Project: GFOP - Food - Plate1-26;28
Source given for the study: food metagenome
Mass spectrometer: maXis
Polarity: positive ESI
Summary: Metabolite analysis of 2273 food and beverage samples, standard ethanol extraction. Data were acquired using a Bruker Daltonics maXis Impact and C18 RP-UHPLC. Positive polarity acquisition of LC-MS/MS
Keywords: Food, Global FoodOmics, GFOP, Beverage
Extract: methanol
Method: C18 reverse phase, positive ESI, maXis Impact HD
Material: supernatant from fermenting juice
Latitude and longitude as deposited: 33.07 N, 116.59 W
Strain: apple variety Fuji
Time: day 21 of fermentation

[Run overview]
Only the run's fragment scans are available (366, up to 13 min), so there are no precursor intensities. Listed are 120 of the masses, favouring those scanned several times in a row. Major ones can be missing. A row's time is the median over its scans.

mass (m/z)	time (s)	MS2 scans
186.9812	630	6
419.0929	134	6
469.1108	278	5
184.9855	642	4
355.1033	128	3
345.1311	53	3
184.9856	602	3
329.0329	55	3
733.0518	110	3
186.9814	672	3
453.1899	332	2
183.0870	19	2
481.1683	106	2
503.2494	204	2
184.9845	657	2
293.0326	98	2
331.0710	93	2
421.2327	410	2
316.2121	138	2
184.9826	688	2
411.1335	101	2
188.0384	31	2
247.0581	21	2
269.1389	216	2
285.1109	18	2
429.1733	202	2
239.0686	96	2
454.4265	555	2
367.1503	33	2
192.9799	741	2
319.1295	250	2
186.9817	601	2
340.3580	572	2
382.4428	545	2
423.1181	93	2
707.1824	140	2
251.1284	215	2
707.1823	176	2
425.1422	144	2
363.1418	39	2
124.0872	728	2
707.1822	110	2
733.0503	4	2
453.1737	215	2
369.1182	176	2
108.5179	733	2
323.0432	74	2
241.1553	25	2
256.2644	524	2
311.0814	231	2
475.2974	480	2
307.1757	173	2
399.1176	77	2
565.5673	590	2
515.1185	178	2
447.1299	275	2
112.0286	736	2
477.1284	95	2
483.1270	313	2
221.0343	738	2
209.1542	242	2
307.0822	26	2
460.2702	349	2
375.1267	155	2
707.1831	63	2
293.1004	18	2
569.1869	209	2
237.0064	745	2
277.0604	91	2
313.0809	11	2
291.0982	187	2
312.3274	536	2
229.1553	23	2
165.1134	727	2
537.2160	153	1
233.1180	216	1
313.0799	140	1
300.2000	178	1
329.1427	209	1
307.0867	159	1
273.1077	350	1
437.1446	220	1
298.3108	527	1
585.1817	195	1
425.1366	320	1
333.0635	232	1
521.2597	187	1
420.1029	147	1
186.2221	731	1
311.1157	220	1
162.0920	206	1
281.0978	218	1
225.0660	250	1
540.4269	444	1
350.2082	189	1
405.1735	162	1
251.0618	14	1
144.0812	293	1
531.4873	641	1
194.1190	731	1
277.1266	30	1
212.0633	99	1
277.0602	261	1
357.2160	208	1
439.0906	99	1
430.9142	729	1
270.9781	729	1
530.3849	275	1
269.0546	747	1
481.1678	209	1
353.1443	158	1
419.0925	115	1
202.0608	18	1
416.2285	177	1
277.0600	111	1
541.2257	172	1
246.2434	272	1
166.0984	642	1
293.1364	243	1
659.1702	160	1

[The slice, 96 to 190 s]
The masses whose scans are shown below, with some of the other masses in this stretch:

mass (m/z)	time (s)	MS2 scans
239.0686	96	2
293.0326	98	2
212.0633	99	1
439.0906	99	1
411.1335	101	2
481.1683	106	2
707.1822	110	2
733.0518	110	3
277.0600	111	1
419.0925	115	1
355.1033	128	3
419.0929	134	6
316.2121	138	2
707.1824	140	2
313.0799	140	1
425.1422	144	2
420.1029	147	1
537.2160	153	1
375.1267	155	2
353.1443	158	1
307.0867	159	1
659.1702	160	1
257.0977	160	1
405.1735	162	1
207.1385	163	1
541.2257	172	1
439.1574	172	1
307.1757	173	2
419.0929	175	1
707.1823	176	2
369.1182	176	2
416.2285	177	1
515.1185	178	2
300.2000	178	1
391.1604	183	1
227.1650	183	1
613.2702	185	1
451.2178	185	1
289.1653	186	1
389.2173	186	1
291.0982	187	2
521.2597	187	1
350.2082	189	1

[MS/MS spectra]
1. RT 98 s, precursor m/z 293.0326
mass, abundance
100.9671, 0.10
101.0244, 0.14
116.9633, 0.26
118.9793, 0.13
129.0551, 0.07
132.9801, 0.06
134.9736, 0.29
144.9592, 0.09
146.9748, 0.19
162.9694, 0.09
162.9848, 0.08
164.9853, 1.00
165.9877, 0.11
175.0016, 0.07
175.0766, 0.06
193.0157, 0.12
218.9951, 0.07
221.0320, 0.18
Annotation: Probably not a sample metabolite as such: iron adduct ion, FeC9H17O7+. Confidence 0.70.

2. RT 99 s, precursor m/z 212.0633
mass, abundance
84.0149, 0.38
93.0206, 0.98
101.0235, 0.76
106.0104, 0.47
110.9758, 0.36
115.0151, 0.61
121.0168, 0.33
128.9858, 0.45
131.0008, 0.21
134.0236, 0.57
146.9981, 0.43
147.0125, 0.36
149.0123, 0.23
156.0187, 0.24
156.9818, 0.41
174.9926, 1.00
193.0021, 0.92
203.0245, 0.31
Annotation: Low-mass fragments fit 101.0235 C4H5O3+.

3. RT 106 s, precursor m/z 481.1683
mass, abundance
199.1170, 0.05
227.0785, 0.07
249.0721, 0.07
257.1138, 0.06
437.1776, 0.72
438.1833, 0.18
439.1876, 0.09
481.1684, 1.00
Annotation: Ion C21H30NaO11+, likely [M+Na]+ of C21H30O11; structure open. Another ion of the same compound would help confirm this. Confidence 0.89.
Assigned peaks:
  257.1138: C14H18NaO3+
  437.1776: C20H30NaO9+ (loss of CO2)
  481.1684: C21H30NaO11+ (precursor)

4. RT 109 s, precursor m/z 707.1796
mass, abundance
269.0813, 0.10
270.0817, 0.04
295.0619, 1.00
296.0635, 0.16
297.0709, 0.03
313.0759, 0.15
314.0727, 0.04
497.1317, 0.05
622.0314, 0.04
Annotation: [M+H]+ of C32H34O18; best candidate, uncertain: O=C(OC1CC(O)(C(=O)O)CC(O)C1O)C1=Cc2cc(O)c(O)cc2C(c2ccc(O)c(O)c2)C1C(=O)OC1CC(O)(C(=O)O)CC(O)C1O. Confidence 0.50.
Assigned peaks:
  269.0813: C16H13O4+
  295.0619: C17H11O5+
  313.0759: C10H17O11+
  497.1317: C22H25O13+
Candidates for C32H34O18 [M+H]+, with the chance of each:
  O=C(OC1CC(O)(C(=O)O)CC(O)C1O)C1=Cc2cc(O)c(O)cc2C(c2ccc(O)c(O)c2)C1C(=O)OC1CC(O)(C(=O)O)CC(O)C1O 0.50
  O=C(C=Cc1cc(O)c2c(c1)C(c1ccc(O)c(O)c1)C(C(=O)OC1CC(O)(C(=O)O)CC(O)C1O)O2)OC1CC(O)(C(=O)O)CC(O)C1O 0.04
  O=C(C=Cc1ccc(O)c2c1C(C(=O)OC1CC(O)(C(=O)O)CC(O)C1O)C(c1ccc(O)c(O)c1)O2)OC1CC(O)(C(=O)O)CC(O)C1O 0.04
  O=C(C=Cc1cc(O)c2c(c1)C(C(=O)OC1CC(O)(C(=O)O)CC(O)C1O)C(c1ccc(O)c(O)c1)O2)OC1CC(O)(C(=O)O)CC(O)C1O 0.03
  none of these 0.39

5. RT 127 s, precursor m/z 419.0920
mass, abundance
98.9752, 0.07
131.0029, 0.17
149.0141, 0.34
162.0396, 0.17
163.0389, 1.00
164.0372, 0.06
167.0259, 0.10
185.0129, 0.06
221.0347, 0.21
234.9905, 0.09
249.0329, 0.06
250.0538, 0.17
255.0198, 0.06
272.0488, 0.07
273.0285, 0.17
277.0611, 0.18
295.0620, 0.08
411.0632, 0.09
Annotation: Tentative formulas, best first: C19H19N2O7S+, score 0.36.

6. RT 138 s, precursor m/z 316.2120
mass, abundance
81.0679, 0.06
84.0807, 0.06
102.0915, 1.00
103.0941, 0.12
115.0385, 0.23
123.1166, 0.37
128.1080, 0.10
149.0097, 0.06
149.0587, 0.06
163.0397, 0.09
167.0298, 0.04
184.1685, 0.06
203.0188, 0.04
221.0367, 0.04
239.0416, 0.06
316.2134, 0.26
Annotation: Ion C16H30NO5+, likely [M+H]+ of C16H29NO5; structure open. Confidence 0.89. Class: Fatty Acyls.
Assigned peaks:
  84.0807: C5H10N+
  102.0915: C5H12NO+
  115.0385: C5H7O3+
  123.1166: C9H15+
  128.1080: C7H14NO+
  163.0397: C9H7O3+
  316.2134: C16H30NO5+ (precursor)
Candidates for C16H29NO5 [M+H]+, with the chance of each:
  COC(=O)CCC(=O)OCCN1C(C)(C)CC(O)CC1(C)C 0.11
  CC1(C)CC(OC(=O)CCCC(=O)O)CC(C)(C)N1CCO (in silico) 0.03
  COC(=O)CCC(=O)OC1CC(C)(C)N(CCO)C(C)(C)C1 (in silico) 0.03
  none of these 0.83

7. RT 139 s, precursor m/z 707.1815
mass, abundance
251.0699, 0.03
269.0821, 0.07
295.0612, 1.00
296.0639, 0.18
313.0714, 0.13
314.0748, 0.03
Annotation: [M+H]+ of C32H34O18; best candidate, uncertain: O=C(OC1CC(O)(C(=O)O)CC(O)C1O)C1=Cc2cc(O)c(O)cc2C(c2ccc(O)c(O)c2)C1C(=O)OC1CC(O)(C(=O)O)CC(O)C1O. Confidence 0.51. Class: Aryltetralin lignans.
Assigned peaks:
  269.0821: C16H13O4+
  295.0612: C17H11O5+
  313.0714: C17H13O6+
Candidates for C32H34O18 [M+H]+, with the chance of each:
  O=C(OC1CC(O)(C(=O)O)CC(O)C1O)C1=Cc2cc(O)c(O)cc2C(c2ccc(O)c(O)c2)C1C(=O)OC1CC(O)(C(=O)O)CC(O)C1O 0.51
  O=C(C=Cc1cc(O)c2c(c1)C(c1ccc(O)c(O)c1)C(C(=O)OC1CC(O)(C(=O)O)CC(O)C1O)O2)OC1CC(O)(C(=O)O)CC(O)C1O 0.04
  O=C(C=Cc1ccc(O)c2c1C(C(=O)OC1CC(O)(C(=O)O)CC(O)C1O)C(c1ccc(O)c(O)c1)O2)OC1CC(O)(C(=O)O)CC(O)C1O 0.04
  O=C(C=Cc1cc(O)c2c(c1)C(C(=O)OC1CC(O)(C(=O)O)CC(O)C1O)C(c1ccc(O)c(O)c1)O2)OC1CC(O)(C(=O)O)CC(O)C1O 0.03
  none of these 0.38

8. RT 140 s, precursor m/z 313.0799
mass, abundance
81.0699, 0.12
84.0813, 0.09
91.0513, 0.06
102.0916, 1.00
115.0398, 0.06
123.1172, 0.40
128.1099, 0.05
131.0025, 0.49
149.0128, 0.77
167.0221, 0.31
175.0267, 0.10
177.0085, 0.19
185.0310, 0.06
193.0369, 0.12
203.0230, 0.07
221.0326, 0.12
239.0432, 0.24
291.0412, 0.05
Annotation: Reads as metal adduct ion. This scan alone may not settle the call. Confidence 0.78.

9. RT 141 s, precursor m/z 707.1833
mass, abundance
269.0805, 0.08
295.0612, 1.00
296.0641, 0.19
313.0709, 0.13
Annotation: [M+H]+ of C32H34O18; best candidate, uncertain: O=C(OC1CC(O)(C(=O)O)CC(O)C1O)C1=Cc2cc(O)c(O)cc2C(c2ccc(O)c(O)c2)C1C(=O)OC1CC(O)(C(=O)O)CC(O)C1O. Confidence 0.51. Class: Aryltetralin lignans.
Assigned peaks:
  269.0805: C16H13O4+
  295.0612: C17H11O5+
  313.0709: C17H13O6+
Candidates for C32H34O18 [M+H]+, with the chance of each:
  O=C(OC1CC(O)(C(=O)O)CC(O)C1O)C1=Cc2cc(O)c(O)cc2C(c2ccc(O)c(O)c2)C1C(=O)OC1CC(O)(C(=O)O)CC(O)C1O 0.51
  O=C(C=Cc1cc(O)c2c(c1)C(c1ccc(O)c(O)c1)C(C(=O)OC1CC(O)(C(=O)O)CC(O)C1O)O2)OC1CC(O)(C(=O)O)CC(O)C1O 0.04
  O=C(C=Cc1ccc(O)c2c1C(C(=O)OC1CC(O)(C(=O)O)CC(O)C1O)C(c1ccc(O)c(O)c1)O2)OC1CC(O)(C(=O)O)CC(O)C1O 0.04
  O=C(C=Cc1cc(O)c2c(c1)C(C(=O)OC1CC(O)(C(=O)O)CC(O)C1O)C(c1ccc(O)c(O)c1)O2)OC1CC(O)(C(=O)O)CC(O)C1O 0.03
  none of these 0.38

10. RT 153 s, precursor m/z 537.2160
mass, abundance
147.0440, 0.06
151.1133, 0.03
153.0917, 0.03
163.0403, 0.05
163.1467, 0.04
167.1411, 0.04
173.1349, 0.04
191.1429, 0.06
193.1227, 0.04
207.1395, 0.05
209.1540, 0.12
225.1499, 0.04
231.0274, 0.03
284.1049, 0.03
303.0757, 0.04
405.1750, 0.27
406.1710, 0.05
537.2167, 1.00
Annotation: Losses from the precursor: C5H8O4 to 405.1750.

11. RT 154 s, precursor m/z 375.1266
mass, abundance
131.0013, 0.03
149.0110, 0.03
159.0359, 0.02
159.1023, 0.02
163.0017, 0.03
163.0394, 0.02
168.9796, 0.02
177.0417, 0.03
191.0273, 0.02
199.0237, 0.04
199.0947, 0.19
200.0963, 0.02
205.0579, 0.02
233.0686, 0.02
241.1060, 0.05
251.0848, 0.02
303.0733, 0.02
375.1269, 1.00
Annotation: Ion C14H24NaO10+, likely [M+Na]+ of C14H24O10; structure open. This scan alone may not settle the call. Confidence 0.87.
Assigned peaks:
  159.1023: C8H15O3+
  163.0394: C9H7O3+
  199.0237: C8H7O6+
  199.0947: C8H16NaO4+
  241.1060: C10H18NaO5+
  375.1269: C14H24NaO10+ (precursor)

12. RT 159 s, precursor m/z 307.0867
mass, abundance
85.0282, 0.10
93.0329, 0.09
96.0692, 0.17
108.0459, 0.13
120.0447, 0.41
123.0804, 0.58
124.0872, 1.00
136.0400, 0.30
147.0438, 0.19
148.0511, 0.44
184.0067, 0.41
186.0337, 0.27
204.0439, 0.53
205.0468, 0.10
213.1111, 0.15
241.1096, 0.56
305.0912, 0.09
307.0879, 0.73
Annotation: Likely Cc1cc(C)nc(NS(=O)(=O)c2ccc(NC=O)cc2)n1 (C13H14N4O3S, [M+H]+). Confidence 0.71. Class: Benzene and substituted derivatives.
Assigned peaks:
  85.0282: C4H5O2+
  93.0329: C6H5O+
  120.0447: C7H6NO+
  123.0804: C8H11O+
  124.0872: C6H10N3+
  136.0400: C7H6NO2+
  147.0438: C9H7O2+
  148.0511: C7H6N3O+
  184.0067: C7H6NO3S+
  186.0337: C6H8N3O2S+
  204.0439: C6H10N3O3S+
  241.1096: C13H13N4O+ (loss of H2O2S)
  307.0879: C13H15N4O3S+ (precursor)
Candidates for C13H14N4O3S [M+H]+, with the chance of each:
  Cc1cc(C)nc(NS(=O)(=O)c2ccc(NC=O)cc2)n1 0.71
  none of these 0.29

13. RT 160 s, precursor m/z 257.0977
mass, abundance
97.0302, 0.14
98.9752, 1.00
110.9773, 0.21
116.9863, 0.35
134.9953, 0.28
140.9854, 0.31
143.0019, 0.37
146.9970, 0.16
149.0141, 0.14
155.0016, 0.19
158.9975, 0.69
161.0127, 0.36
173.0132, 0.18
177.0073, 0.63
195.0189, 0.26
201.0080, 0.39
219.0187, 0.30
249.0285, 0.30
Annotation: Unassigned.

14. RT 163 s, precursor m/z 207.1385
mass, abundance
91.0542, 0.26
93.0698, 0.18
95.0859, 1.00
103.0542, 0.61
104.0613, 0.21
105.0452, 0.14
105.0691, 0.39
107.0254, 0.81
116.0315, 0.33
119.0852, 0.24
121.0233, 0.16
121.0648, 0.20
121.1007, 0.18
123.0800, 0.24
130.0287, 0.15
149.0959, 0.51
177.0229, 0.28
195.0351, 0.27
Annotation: Ion C13H19O2+, likely [M+H]+ of C13H18O2; structure open. Confidence 0.77.
Assigned peaks:
  91.0542: C7H7+
  93.0698: C7H9+
  95.0859: C7H11+
  103.0542: C8H7+
  104.0613: C8H8+•
  119.0852: C9H11+ (loss of C4H8O2)
  121.0648: C8H9O+ (loss of C5H10O)
  121.1007: C9H13+ (loss of C4H6O2)
  123.0800: C8H11O+ (loss of C5H8O)
  149.0959: C10H13O+ (loss of C3H6O)
Candidates for C13H18O2 [M+H]+, with the chance of each:
  4-Oxo-b-ionone, CC(=O)C=CC1=C(C)C(=O)CCC1(C)C 0.06
  3,5,5-trimethyl-4-[(E)-3-oxobut-1-enyl]cyclohex-3-en-1-one, CC(=O)C=CC1=C(C)CC(=O)CC1(C)C 0.04
  none of these 0.90

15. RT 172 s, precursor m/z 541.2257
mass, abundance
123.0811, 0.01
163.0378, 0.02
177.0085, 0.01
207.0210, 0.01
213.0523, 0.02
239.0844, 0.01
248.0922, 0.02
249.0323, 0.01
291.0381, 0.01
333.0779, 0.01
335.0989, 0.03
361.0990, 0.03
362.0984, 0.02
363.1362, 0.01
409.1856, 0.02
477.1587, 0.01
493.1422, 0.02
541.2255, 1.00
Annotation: Ion C24H38NaO12+, likely [M+Na]+ of C24H38O12; structure open. This scan alone may not settle the call. Confidence 0.88.
Assigned peaks:
  123.0811: C8H11O+
  163.0378: C7H8NaO3+
  213.0523: C11H10NaO3+
  333.0779: C11H18NaO10+
  335.0989: C13H19O10+
  541.2255: C24H38NaO12+ (precursor)
Candidates for C24H38O12 [M+Na]+, with the chance of each:
  CC(=O)C=CC12OC1(C)CC(OC1OC(COC3OCC(O)(CO)C3O)C(O)C(O)C1O)CC2(C)C 0.25
  none of these 0.75

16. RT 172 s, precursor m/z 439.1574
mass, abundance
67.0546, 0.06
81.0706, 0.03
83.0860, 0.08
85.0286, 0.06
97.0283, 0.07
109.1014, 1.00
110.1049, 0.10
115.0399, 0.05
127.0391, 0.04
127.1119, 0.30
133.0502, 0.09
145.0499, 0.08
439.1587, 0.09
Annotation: Tentative composition C19H28NaO10+. Another ion of the same compound would help confirm this. Confidence 0.71.
Assigned peaks:
  67.0546: C5H7+
  83.0860: C6H11+
  85.0286: C4H5O2+
  97.0283: C5H5O2+
  109.1014: C8H13+
  115.0399: C5H7O3+
  127.0391: C6H7O3+
  127.1119: C8H15O+
  133.0502: C5H9O4+
  145.0499: C6H9O4+
  439.1587: C19H28NaO10+ (precursor)

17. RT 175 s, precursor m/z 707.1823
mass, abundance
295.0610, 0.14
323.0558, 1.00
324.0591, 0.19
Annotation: Tentative composition C32H35O18+. Confidence 0.80.
Assigned peaks:
  295.0610: C17H11O5+
  323.0558: C18H11O6+

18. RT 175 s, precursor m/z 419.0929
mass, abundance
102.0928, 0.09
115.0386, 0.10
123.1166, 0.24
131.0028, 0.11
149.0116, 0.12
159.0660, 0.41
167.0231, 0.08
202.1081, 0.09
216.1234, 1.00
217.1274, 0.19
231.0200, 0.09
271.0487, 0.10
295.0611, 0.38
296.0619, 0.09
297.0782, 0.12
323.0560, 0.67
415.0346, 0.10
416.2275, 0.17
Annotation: Low-mass fragments fit 123.1166 C9H15+, 115.0386 C5H7O3+.

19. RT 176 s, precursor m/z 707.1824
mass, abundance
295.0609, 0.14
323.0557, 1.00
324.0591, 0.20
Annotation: Tentative composition C32H35O18+. Confidence 0.80.
Assigned peaks:
  295.0609: C17H11O5+
  323.0557: C18H11O6+

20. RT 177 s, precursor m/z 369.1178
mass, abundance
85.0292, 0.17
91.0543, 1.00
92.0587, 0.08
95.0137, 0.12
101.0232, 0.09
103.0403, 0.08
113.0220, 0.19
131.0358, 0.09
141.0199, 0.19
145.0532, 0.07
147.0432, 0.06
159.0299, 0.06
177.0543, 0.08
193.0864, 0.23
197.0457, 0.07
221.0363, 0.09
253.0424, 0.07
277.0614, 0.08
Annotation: Composition C17H21O9+; not identified further. Confidence 0.92. Class: Organooxygen compounds. This scan alone may not settle the call.
Assigned peaks:
  85.0292: C4H5O2+
  91.0543: C7H7+
  95.0137: C5H3O2+
  101.0232: C4H5O3+
  159.0299: C6H7O5+
  177.0543: C10H9O3+
  193.0864: C11H13O3+
  197.0457: C9H9O5+

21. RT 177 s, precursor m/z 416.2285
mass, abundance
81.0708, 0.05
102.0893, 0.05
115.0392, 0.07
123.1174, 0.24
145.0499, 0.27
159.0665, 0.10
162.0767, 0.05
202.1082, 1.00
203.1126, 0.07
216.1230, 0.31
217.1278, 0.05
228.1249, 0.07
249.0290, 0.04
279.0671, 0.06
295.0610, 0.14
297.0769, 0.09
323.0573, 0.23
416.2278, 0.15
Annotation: Ion C20H34NO8+, likely [M+H]+ of C20H33NO8; structure open. Confidence 0.90.
Assigned peaks:
  81.0708: C6H9+
  115.0392: C5H7O3+
  123.1174: C9H15+
  145.0499: C6H9O4+
  159.0665: C7H11O4+
  162.0767: C6H12NO4+
  202.1082: C9H16NO4+
  216.1230: C10H18NO4+
  228.1249: C11H18NO4+
  416.2278: C20H34NO8+ (precursor)
Candidates for C20H33NO8 [M+H]+, with the chance of each:
  COC(=O)CCC(=O)OC1CC(C)(C)N(CCOC(=O)CCC(=O)O)C(C)(C)C1 (in silico) 0.21
  none of these 0.79

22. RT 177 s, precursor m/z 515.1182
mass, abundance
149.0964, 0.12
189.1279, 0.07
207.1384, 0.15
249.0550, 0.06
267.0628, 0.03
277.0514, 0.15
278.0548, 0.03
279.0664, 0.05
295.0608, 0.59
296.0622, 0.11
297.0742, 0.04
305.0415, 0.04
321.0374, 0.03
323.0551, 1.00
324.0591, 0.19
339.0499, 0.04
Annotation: Ion C25H23O12+, likely [M+H]+ of C25H22O12; structure open. Confidence 0.80.
Assigned peaks:
  149.0964: C10H13O+
  189.1279: C13H17O+
  249.0550: C16H9O3+
  277.0514: C17H9O4+
  279.0664: C17H11O4+
  295.0608: C17H11O5+
  323.0551: C18H11O6+
  339.0499: C18H11O7+

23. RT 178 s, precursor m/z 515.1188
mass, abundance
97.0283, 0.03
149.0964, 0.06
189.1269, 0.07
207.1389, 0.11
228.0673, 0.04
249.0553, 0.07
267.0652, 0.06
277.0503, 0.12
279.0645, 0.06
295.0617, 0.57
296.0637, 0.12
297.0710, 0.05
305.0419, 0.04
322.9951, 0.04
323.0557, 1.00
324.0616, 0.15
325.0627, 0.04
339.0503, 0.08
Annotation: Ion C25H23O12+, likely [M+H]+ of C25H22O12; structure open. Confidence 0.80.
Assigned peaks:
  149.0964: C10H13O+
  189.1269: C13H17O+
  249.0553: C16H9O3+
  267.0652: C16H11O4+
  277.0503: C17H9O4+
  279.0645: C17H11O4+
  295.0617: C17H11O5+
  323.0557: C18H11O6+
  339.0503: C18H11O7+

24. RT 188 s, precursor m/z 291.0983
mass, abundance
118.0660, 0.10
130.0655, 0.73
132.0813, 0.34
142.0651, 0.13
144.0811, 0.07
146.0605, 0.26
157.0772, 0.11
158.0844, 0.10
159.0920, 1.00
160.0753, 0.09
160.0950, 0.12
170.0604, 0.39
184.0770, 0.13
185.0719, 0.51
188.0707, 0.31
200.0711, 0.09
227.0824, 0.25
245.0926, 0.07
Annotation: [M+H]+ of C14H14N2O5; best candidate, uncertain: Malonyltryptophan, O=C(O)CC(=O)NC(Cc1c[nH]c2ccccc12)C(=O)O. Confidence 0.66. Class: Carboxylic acids and derivatives.
Assigned peaks:
  118.0660: C8H8N+
  130.0655: C9H8N+
  132.0813: C9H10N+
  142.0651: C10H8N+
  144.0811: C10H10N+
  146.0605: C9H8NO+
  157.0772: C10H9N2+
  158.0844: C10H10N2+•
  159.0920: C10H11N2+
  160.0753: C10H10NO+
  170.0604: C11H8NO+
  184.0770: C12H10NO+
  185.0719: C11H9N2O+
  188.0707: C11H10NO2+
  200.0711: C12H10NO2+ (loss of C2H5NO3)
  227.0824: C13H11N2O2+ (loss of CH2O2 + H2O)
  245.0926: C13H13N2O3+ (loss of CH2O2)
Candidates for C14H14N2O5 [M+H]+, with the chance of each:
  Malonyltryptophan, O=C(O)CC(=O)NC(Cc1c[nH]c2ccccc12)C(=O)O 0.66
  none of these 0.34

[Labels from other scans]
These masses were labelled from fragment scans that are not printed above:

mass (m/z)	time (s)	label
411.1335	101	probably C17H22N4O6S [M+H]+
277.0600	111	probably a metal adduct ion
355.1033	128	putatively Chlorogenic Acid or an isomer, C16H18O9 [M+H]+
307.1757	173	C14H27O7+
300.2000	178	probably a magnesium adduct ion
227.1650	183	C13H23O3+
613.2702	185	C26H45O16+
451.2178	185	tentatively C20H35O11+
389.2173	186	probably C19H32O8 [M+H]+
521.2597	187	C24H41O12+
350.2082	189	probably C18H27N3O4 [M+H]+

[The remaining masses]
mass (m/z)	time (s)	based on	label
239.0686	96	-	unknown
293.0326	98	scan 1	probably an iron adduct ion
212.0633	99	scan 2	unknown
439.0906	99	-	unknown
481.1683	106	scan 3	probably C21H30O11 [M+Na]+
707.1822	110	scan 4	tentatively O=C(OC1CC(O)(C(=O)O)CC(O)C1O)C1=Cc2cc(O)c(O)cc2C(c2ccc(O)c(O)c2)C1C(=O)OC1CC(O)(C(=O)O)CC(O)C1O, C32H34O18 [M+H]+
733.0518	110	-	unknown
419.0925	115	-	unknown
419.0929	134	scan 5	unknown
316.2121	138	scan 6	probably C16H29NO5 [M+H]+
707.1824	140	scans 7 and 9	tentatively O=C(OC1CC(O)(C(=O)O)CC(O)C1O)C1=Cc2cc(O)c(O)cc2C(c2ccc(O)c(O)c2)C1C(=O)OC1CC(O)(C(=O)O)CC(O)C1O, C32H34O18 [M+H]+
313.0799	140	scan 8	probably a metal adduct ion
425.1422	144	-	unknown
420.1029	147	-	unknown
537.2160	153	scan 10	unknown
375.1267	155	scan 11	probably C14H24O10 [M+Na]+
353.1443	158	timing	probably [M+H]+ of the molecule that gives 375.1267 (C14H24O10)
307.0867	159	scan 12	likely Cc1cc(C)nc(NS(=O)(=O)c2ccc(NC=O)cc2)n1, C13H14N4O3S [M+H]+
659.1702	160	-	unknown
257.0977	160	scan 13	unknown
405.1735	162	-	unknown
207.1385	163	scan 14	probably C13H18O2 [M+H]+
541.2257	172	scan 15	probably C24H38O12 [M+Na]+
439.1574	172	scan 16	tentatively C19H28NaO10+
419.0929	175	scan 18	unknown
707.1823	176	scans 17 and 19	tentatively C32H35O18+
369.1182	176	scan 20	probably C17H21O9+
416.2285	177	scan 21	probably C20H33NO8 [M+H]+
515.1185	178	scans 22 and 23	probably C25H22O12 [M+H]+
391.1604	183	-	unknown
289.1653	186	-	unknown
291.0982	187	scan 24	tentatively Malonyltryptophan, C14H14N2O5 [M+H]+

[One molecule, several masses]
- At 155 s, 2 masses probably come from one molecule, C14H24O10: 375.1267 [M+Na]+ and 353.1443 [M+H]+.